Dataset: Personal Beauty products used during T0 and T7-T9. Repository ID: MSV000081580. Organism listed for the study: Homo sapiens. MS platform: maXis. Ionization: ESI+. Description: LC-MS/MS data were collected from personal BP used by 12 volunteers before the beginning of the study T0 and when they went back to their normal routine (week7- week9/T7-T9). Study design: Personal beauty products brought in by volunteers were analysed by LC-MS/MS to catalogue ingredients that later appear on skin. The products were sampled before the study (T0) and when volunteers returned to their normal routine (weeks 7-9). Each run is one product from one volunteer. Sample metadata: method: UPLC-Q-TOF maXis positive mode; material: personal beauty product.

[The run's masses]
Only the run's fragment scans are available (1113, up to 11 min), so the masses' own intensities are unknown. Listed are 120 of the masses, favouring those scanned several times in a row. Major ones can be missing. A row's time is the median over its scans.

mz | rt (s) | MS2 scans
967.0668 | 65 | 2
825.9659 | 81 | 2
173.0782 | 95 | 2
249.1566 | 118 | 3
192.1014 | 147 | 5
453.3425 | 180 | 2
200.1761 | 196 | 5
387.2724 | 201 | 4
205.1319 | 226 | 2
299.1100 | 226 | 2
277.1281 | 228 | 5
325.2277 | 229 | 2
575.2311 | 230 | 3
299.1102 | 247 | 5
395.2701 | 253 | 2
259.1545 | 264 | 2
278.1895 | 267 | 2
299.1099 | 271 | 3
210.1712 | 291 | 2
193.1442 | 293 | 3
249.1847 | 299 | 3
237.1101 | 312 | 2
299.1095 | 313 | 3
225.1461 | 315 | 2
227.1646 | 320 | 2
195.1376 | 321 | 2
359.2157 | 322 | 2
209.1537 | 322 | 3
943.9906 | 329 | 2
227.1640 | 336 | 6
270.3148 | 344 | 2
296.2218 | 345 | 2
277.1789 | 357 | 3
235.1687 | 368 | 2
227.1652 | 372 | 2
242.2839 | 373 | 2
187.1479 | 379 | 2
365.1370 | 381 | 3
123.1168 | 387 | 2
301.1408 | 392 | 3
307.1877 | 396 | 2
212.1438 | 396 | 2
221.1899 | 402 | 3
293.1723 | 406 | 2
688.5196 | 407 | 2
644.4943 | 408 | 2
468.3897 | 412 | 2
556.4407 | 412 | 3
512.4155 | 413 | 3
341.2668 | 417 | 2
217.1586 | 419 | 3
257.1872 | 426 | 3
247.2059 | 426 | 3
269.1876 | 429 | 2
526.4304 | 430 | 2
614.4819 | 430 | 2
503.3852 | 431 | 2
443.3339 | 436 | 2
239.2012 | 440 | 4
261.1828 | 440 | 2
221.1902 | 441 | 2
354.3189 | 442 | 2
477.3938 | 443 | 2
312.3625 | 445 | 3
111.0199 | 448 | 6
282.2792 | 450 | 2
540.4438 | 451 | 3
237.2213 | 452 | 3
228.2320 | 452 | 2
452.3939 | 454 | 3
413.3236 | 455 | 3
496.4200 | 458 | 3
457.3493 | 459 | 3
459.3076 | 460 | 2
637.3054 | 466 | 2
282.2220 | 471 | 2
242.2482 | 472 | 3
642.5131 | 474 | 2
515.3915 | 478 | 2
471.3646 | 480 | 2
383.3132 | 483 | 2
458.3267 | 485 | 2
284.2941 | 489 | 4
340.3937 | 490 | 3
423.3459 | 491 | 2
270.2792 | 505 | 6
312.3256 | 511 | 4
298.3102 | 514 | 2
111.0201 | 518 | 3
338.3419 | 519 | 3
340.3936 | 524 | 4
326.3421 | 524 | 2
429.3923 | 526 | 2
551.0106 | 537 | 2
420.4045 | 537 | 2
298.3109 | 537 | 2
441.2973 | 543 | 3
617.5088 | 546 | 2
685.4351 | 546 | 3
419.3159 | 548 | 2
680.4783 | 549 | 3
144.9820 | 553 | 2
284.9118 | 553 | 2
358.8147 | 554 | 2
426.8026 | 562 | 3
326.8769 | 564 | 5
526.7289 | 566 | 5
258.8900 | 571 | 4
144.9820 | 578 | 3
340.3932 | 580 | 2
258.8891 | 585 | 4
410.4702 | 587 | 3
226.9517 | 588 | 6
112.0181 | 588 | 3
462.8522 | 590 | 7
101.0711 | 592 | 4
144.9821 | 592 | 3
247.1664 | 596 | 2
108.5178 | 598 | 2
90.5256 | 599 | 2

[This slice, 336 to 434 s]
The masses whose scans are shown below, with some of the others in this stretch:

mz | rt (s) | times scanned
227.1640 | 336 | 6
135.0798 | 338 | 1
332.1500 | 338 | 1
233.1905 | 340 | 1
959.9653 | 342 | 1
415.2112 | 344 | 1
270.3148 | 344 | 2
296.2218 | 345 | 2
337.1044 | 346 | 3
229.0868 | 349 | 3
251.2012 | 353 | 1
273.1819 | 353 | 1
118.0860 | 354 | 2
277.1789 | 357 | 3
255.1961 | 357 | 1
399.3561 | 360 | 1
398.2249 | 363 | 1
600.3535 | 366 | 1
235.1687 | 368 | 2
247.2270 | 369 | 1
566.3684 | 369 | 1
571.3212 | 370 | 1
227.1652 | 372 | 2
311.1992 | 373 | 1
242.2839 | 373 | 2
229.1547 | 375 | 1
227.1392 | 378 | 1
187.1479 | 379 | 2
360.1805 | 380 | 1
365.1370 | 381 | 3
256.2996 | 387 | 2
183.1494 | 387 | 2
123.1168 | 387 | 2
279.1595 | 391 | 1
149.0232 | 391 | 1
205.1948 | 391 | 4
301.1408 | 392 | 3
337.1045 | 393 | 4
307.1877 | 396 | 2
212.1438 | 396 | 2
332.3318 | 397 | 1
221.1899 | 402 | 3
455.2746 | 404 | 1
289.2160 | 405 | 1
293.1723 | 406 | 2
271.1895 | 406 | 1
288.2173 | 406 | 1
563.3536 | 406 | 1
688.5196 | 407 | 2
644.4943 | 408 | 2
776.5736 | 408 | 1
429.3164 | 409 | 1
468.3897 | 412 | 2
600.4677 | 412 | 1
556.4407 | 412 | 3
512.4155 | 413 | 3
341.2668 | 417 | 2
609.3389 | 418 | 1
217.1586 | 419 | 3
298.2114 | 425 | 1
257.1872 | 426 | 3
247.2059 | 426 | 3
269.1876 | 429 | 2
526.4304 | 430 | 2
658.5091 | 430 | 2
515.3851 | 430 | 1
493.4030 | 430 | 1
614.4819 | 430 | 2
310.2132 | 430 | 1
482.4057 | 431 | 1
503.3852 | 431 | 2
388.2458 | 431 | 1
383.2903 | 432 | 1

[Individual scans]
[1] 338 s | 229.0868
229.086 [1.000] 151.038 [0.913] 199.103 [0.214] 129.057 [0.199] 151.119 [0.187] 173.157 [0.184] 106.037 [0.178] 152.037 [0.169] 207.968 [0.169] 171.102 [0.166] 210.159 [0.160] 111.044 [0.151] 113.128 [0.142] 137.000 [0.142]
Ion formula C14H13O3+; adduct and structure open. A better scan would help confirm this.

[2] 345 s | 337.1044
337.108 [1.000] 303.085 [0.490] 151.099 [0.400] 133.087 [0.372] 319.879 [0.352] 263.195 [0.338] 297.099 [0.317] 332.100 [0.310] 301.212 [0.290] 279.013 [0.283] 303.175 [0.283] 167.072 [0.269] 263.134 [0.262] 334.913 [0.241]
Best ion formula, uncertain: C18H18NaO5+. This ion alone may not settle the call. Much of the strong signal is not assigned to this ion.

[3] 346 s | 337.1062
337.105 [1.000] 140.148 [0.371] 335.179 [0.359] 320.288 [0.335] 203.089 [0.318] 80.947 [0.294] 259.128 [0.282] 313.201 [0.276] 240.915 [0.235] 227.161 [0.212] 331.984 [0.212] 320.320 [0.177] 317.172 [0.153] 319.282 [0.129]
Best ion formula, uncertain: C18H18NaO5+. This ion alone may not settle the call. Much of the strong signal is not assigned to this ion.

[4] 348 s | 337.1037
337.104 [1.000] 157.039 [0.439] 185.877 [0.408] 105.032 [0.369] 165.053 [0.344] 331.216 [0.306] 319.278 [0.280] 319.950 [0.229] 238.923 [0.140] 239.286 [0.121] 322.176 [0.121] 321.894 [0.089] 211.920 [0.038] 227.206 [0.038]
Best ion formula, uncertain: C18H18NaO5+. This ion alone may not settle the call.

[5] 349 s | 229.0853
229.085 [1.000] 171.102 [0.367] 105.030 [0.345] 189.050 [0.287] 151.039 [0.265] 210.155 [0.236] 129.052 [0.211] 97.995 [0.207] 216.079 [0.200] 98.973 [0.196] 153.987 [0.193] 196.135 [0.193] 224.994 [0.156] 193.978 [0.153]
Ion formula C14H13O3+; adduct and structure open. A better scan would help confirm this. Much of the strong signal is not assigned to this ion.

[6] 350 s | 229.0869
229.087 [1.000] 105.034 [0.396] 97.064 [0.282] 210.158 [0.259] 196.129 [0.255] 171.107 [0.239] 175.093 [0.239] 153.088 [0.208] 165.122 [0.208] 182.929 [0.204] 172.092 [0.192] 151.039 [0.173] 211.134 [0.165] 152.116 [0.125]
Best ion formula, uncertain: C14H13O3+. A better scan would help confirm this. Much of the strong signal is not assigned to this ion.

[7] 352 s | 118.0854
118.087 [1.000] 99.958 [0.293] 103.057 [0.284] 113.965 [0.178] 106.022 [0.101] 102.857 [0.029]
Ion formula C5H12NO2+; adduct and structure open. A better scan would help confirm this.

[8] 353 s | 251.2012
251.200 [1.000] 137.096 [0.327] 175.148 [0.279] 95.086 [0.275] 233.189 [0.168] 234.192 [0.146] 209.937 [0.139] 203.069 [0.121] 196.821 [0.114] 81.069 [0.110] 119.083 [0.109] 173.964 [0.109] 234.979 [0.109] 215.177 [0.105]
Ion formula C16H27O2+; adduct and structure open.

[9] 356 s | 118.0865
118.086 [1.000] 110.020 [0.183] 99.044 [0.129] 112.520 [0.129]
Best ion formula, uncertain: C5H12NO2+. A better scan would help confirm this.

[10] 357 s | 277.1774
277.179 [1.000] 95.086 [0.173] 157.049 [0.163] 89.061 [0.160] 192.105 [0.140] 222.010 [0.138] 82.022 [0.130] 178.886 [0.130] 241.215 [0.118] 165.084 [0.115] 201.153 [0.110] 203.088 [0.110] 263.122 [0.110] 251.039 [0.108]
Best ion formula, uncertain: C15H26NaO3+. This ion alone may not settle the call.

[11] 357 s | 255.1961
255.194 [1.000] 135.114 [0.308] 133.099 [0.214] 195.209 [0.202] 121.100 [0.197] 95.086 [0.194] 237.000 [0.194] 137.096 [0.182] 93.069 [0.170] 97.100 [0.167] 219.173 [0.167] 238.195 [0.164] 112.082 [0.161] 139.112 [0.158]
Best ion formula, uncertain: C15H27O3+.

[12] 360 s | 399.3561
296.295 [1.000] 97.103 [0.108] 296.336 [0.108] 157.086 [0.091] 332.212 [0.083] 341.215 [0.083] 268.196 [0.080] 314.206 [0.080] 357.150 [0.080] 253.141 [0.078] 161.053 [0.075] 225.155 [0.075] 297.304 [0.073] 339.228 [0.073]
Best ion formula, uncertain: C23H47N2O3+.
Peak formulas, by exact mass: 157.086 = C8H13O3+ | 296.295 = C19H38NO+ (loss of C4H9NO2)
Possible structures for C23H46N2O3 [M+H]+ (probability): 50% pendecamaine, CCCCCCCCCCCCCCCC(=O)NCCC[N+](C)(C)CC(=O)[O-] | 50% not listed

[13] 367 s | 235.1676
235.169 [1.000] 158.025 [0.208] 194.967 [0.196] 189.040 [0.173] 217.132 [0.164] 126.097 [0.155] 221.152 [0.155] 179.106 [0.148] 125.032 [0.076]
Ion formula C15H23O2+; adduct and structure open. A better scan would help confirm this.

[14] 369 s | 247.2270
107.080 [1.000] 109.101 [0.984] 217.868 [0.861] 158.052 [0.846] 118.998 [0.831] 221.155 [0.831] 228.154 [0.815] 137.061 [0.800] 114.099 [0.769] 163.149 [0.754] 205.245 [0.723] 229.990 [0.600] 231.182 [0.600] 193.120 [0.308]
Ion formula C14H31O3+; adduct and structure open. A better scan would help confirm this. Much of the strong signal is not assigned to this ion.

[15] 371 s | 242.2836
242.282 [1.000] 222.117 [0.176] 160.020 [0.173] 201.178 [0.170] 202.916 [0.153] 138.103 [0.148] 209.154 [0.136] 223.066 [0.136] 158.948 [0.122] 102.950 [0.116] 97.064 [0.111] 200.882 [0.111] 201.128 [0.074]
Best ion formula, uncertain: C16H36N+. A better scan would help confirm this. Much of the strong signal is not assigned to this ion.

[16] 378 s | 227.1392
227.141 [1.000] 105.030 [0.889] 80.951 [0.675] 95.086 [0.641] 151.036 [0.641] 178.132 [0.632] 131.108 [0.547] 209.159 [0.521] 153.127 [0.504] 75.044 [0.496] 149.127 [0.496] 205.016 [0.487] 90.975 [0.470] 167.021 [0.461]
Low-mass fragments fit 149.127 C6H17N2O2+, 95.086 C7H11+, 75.044 C3H7O2+.

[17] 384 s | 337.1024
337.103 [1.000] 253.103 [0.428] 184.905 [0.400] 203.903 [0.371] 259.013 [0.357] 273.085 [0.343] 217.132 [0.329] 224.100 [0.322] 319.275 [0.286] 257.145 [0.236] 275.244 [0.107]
Neutral losses: CH2O2 + H2O to 273.085, SO3 to 257.145.

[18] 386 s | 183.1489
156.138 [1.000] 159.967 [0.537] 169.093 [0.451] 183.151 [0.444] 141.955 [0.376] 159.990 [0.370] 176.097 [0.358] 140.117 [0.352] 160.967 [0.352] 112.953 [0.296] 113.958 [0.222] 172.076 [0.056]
Best ion formula, uncertain: C10H19N2O+. This spectrum alone may not be enough to confirm it. Much of the strong signal is not assigned to this ion.

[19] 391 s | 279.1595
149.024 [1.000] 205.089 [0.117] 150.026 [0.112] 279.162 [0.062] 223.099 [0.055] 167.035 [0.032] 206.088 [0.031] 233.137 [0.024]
Likely formula C16H22O4 ([M+H]+, ion C16H23O4+). Class: Benzene and substituted derivatives.
Peak formulas, by exact mass: 149.024 = C8H5O3+ (loss of C8H18O) | 279.162 = C16H23O4+ precursor

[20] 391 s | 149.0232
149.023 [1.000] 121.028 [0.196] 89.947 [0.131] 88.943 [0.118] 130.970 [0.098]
Ion formula C8H5O3+; adduct and structure open.

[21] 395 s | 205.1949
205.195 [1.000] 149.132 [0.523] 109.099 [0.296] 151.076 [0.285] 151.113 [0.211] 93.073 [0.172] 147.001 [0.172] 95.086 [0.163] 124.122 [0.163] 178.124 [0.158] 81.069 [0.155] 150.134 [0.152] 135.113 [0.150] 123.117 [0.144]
Ion formula C15H25+; adduct and structure open.

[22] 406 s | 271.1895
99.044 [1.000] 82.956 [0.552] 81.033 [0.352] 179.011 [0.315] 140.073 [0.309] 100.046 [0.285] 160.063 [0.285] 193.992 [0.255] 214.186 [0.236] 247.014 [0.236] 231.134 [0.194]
Best ion formula, uncertain: C15H27O4+. A better scan would help confirm this. Much of the strong signal is not assigned to this ion.

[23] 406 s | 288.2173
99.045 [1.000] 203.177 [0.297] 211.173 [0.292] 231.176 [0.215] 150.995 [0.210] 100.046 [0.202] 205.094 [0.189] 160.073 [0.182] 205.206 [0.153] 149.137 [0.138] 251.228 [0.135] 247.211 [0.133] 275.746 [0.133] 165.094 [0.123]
Best ion formula, uncertain: C15H30NO4+. Much of the strong signal is not assigned to this ion.

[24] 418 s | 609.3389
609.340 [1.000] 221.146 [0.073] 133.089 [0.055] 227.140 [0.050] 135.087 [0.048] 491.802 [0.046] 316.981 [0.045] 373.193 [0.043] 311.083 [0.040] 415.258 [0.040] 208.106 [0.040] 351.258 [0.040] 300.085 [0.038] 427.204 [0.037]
Best ion formula, uncertain: C34H50NaO8+. This ion alone may not settle the call.

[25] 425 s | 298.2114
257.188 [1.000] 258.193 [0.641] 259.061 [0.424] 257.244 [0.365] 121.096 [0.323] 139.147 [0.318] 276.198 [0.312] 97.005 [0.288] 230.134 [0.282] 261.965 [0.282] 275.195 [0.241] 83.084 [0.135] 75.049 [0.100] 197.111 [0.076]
Low-mass fragments fit 139.147 C10H19+, 121.096 C4H13N2O2+, 83.084 C6H11+.

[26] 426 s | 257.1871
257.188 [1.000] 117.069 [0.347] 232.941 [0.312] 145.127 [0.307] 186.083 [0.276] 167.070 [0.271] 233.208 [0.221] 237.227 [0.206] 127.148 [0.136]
Best ion formula, uncertain: C16H26NaO+. This ion alone may not settle the call.

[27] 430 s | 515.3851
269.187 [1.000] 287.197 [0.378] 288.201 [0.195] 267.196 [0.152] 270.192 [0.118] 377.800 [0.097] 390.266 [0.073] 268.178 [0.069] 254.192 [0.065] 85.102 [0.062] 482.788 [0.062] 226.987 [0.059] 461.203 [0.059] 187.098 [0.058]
[2M+Na]+ of C17H26O; a weak lead is Acetylcedrene, CC(=O)C1=C(C)C2CC3(C1)C(C)CCC3C2(C)C or something close to it. This ion alone may not settle the call.
Peak formulas, by exact mass: 85.102 = C6H13+ | 269.187 = C17H26NaO+ | 287.197 = C17H28NaO2+

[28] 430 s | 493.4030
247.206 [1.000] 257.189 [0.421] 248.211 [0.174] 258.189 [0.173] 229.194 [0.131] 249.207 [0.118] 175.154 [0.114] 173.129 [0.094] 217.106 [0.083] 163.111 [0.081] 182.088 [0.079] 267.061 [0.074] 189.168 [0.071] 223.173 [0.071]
Appears at about the same time as scan 27, and the two masses fit one molecule, C17H26O, as [2M+Na]+ there and [2M+H]+ here. That would make the ion C34H53O2+.
Peak formulas, by exact mass: 163.111 = C11H15O+ | 229.194 = C17H25+ | 247.206 = C17H27O+ | 257.189 = C18H25O+

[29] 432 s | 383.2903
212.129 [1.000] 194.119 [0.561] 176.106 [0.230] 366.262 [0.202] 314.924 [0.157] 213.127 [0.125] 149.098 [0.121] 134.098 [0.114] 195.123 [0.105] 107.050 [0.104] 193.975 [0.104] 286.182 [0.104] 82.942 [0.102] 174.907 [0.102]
Ion formula C21H39N2O4+; adduct and structure open.
Peak formulas, by exact mass: 107.050 = C7H7O+ | 176.106 = C11H14NO+ | 194.119 = C11H16NO2+ (loss of C10H23NO2) | 212.129 = C11H18NO3+ (loss of C10H21NO) | 366.262 = C21H36NO4+ (loss of NH3)

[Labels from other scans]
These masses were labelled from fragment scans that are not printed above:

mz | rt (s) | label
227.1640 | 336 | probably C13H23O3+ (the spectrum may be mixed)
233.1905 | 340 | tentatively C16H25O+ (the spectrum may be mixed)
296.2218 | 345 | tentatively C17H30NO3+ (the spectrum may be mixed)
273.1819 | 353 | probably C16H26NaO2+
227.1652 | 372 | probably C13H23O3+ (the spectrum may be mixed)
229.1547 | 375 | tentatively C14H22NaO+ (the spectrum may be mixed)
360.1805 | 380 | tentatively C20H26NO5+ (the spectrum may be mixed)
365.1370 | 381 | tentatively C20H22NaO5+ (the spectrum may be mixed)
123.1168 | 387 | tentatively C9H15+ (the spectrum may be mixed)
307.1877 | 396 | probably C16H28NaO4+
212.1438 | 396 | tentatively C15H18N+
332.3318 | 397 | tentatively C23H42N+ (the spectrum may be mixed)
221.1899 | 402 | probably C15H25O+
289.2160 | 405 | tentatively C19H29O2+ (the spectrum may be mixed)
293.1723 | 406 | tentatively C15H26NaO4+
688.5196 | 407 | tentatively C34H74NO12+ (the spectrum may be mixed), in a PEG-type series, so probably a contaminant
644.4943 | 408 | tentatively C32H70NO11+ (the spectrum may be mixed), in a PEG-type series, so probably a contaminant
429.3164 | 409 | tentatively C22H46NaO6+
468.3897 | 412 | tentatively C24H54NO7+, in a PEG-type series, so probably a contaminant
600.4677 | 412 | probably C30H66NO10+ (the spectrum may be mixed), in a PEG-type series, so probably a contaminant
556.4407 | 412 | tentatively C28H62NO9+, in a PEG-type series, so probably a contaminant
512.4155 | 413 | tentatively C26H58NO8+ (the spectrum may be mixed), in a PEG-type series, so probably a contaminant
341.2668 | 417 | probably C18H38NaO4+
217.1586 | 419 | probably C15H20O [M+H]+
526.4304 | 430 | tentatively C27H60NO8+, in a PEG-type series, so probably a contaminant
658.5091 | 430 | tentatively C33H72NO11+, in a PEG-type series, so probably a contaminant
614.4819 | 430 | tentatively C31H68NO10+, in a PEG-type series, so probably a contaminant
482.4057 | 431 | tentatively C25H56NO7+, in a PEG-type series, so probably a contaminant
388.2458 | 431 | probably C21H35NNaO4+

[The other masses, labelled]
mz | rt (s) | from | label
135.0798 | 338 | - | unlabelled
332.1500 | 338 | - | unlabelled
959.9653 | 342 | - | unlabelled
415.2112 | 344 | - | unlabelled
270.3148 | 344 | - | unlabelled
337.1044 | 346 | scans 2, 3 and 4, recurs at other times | tentatively C18H18NaO5+ (the spectrum may be mixed) (perhaps background, or a peak's tail)
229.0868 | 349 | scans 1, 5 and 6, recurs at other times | probably C14H13O3+ (perhaps background, or a peak's tail)
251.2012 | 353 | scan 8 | probably C16H27O2+
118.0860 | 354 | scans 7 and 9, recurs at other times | probably C5H12NO2+ (perhaps background, or a peak's tail)
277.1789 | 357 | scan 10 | tentatively C15H26NaO3+
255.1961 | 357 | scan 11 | tentatively C15H27O3+
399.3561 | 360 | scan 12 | tentatively C23H47N2O3+
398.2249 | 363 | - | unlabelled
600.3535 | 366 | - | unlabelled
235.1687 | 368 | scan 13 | probably C15H23O2+
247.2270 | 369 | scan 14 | probably C14H31O3+ (the spectrum may be mixed)
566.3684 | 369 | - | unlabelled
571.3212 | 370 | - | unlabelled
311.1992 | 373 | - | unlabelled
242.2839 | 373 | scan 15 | tentatively C16H36N+ (the spectrum may be mixed)
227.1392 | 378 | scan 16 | unlabelled
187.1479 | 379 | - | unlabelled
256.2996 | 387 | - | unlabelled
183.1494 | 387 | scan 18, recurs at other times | tentatively C10H19N2O+ (the spectrum may be mixed) (perhaps background, or a peak's tail)
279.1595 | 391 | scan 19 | probably C16H22O4 [M+H]+
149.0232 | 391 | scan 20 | probably C8H5O3+
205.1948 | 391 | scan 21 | probably C15H25+
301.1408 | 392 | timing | probably [M+Na]+ of the molecule that gives 279.1595 (C16H22O4)
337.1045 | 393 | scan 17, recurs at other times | unlabelled (perhaps background, or a peak's tail)
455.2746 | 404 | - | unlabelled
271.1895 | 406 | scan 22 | tentatively C15H27O4+ (the spectrum may be mixed)
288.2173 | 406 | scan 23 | tentatively C15H30NO4+ (the spectrum may be mixed)
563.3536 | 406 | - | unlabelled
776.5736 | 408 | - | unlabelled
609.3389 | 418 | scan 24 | tentatively C34H50NaO8+
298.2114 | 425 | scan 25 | unlabelled
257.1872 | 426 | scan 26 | tentatively C16H26NaO+
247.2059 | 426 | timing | probably [M+H]+ of the molecule that gives 515.3851 (tentatively Acetylcedrene or an isomer)
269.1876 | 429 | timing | probably [M+Na]+ of the molecule that gives 515.3851 (tentatively Acetylcedrene or an isomer)
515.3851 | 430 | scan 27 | tentatively Acetylcedrene or an isomer, C17H26O [2M+Na]+
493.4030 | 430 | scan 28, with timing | probably [2M+H]+ of the molecule that gives 515.3851 (tentatively Acetylcedrene or an isomer)
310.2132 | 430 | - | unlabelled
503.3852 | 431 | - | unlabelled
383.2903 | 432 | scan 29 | C21H39N2O4+

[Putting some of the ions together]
- At 391 s, 2 masses probably come from one molecule, C16H22O4: 279.1595 [M+H]+ and 301.1408 [M+Na]+.
- At 430 s, 4 masses probably come from one molecule, tentatively Acetylcedrene or an isomer (C17H26O): 515.3851 [2M+Na]+, 247.2059 [M+H]+, 269.1876 [M+Na]+ and 493.4030 [2M+H]+.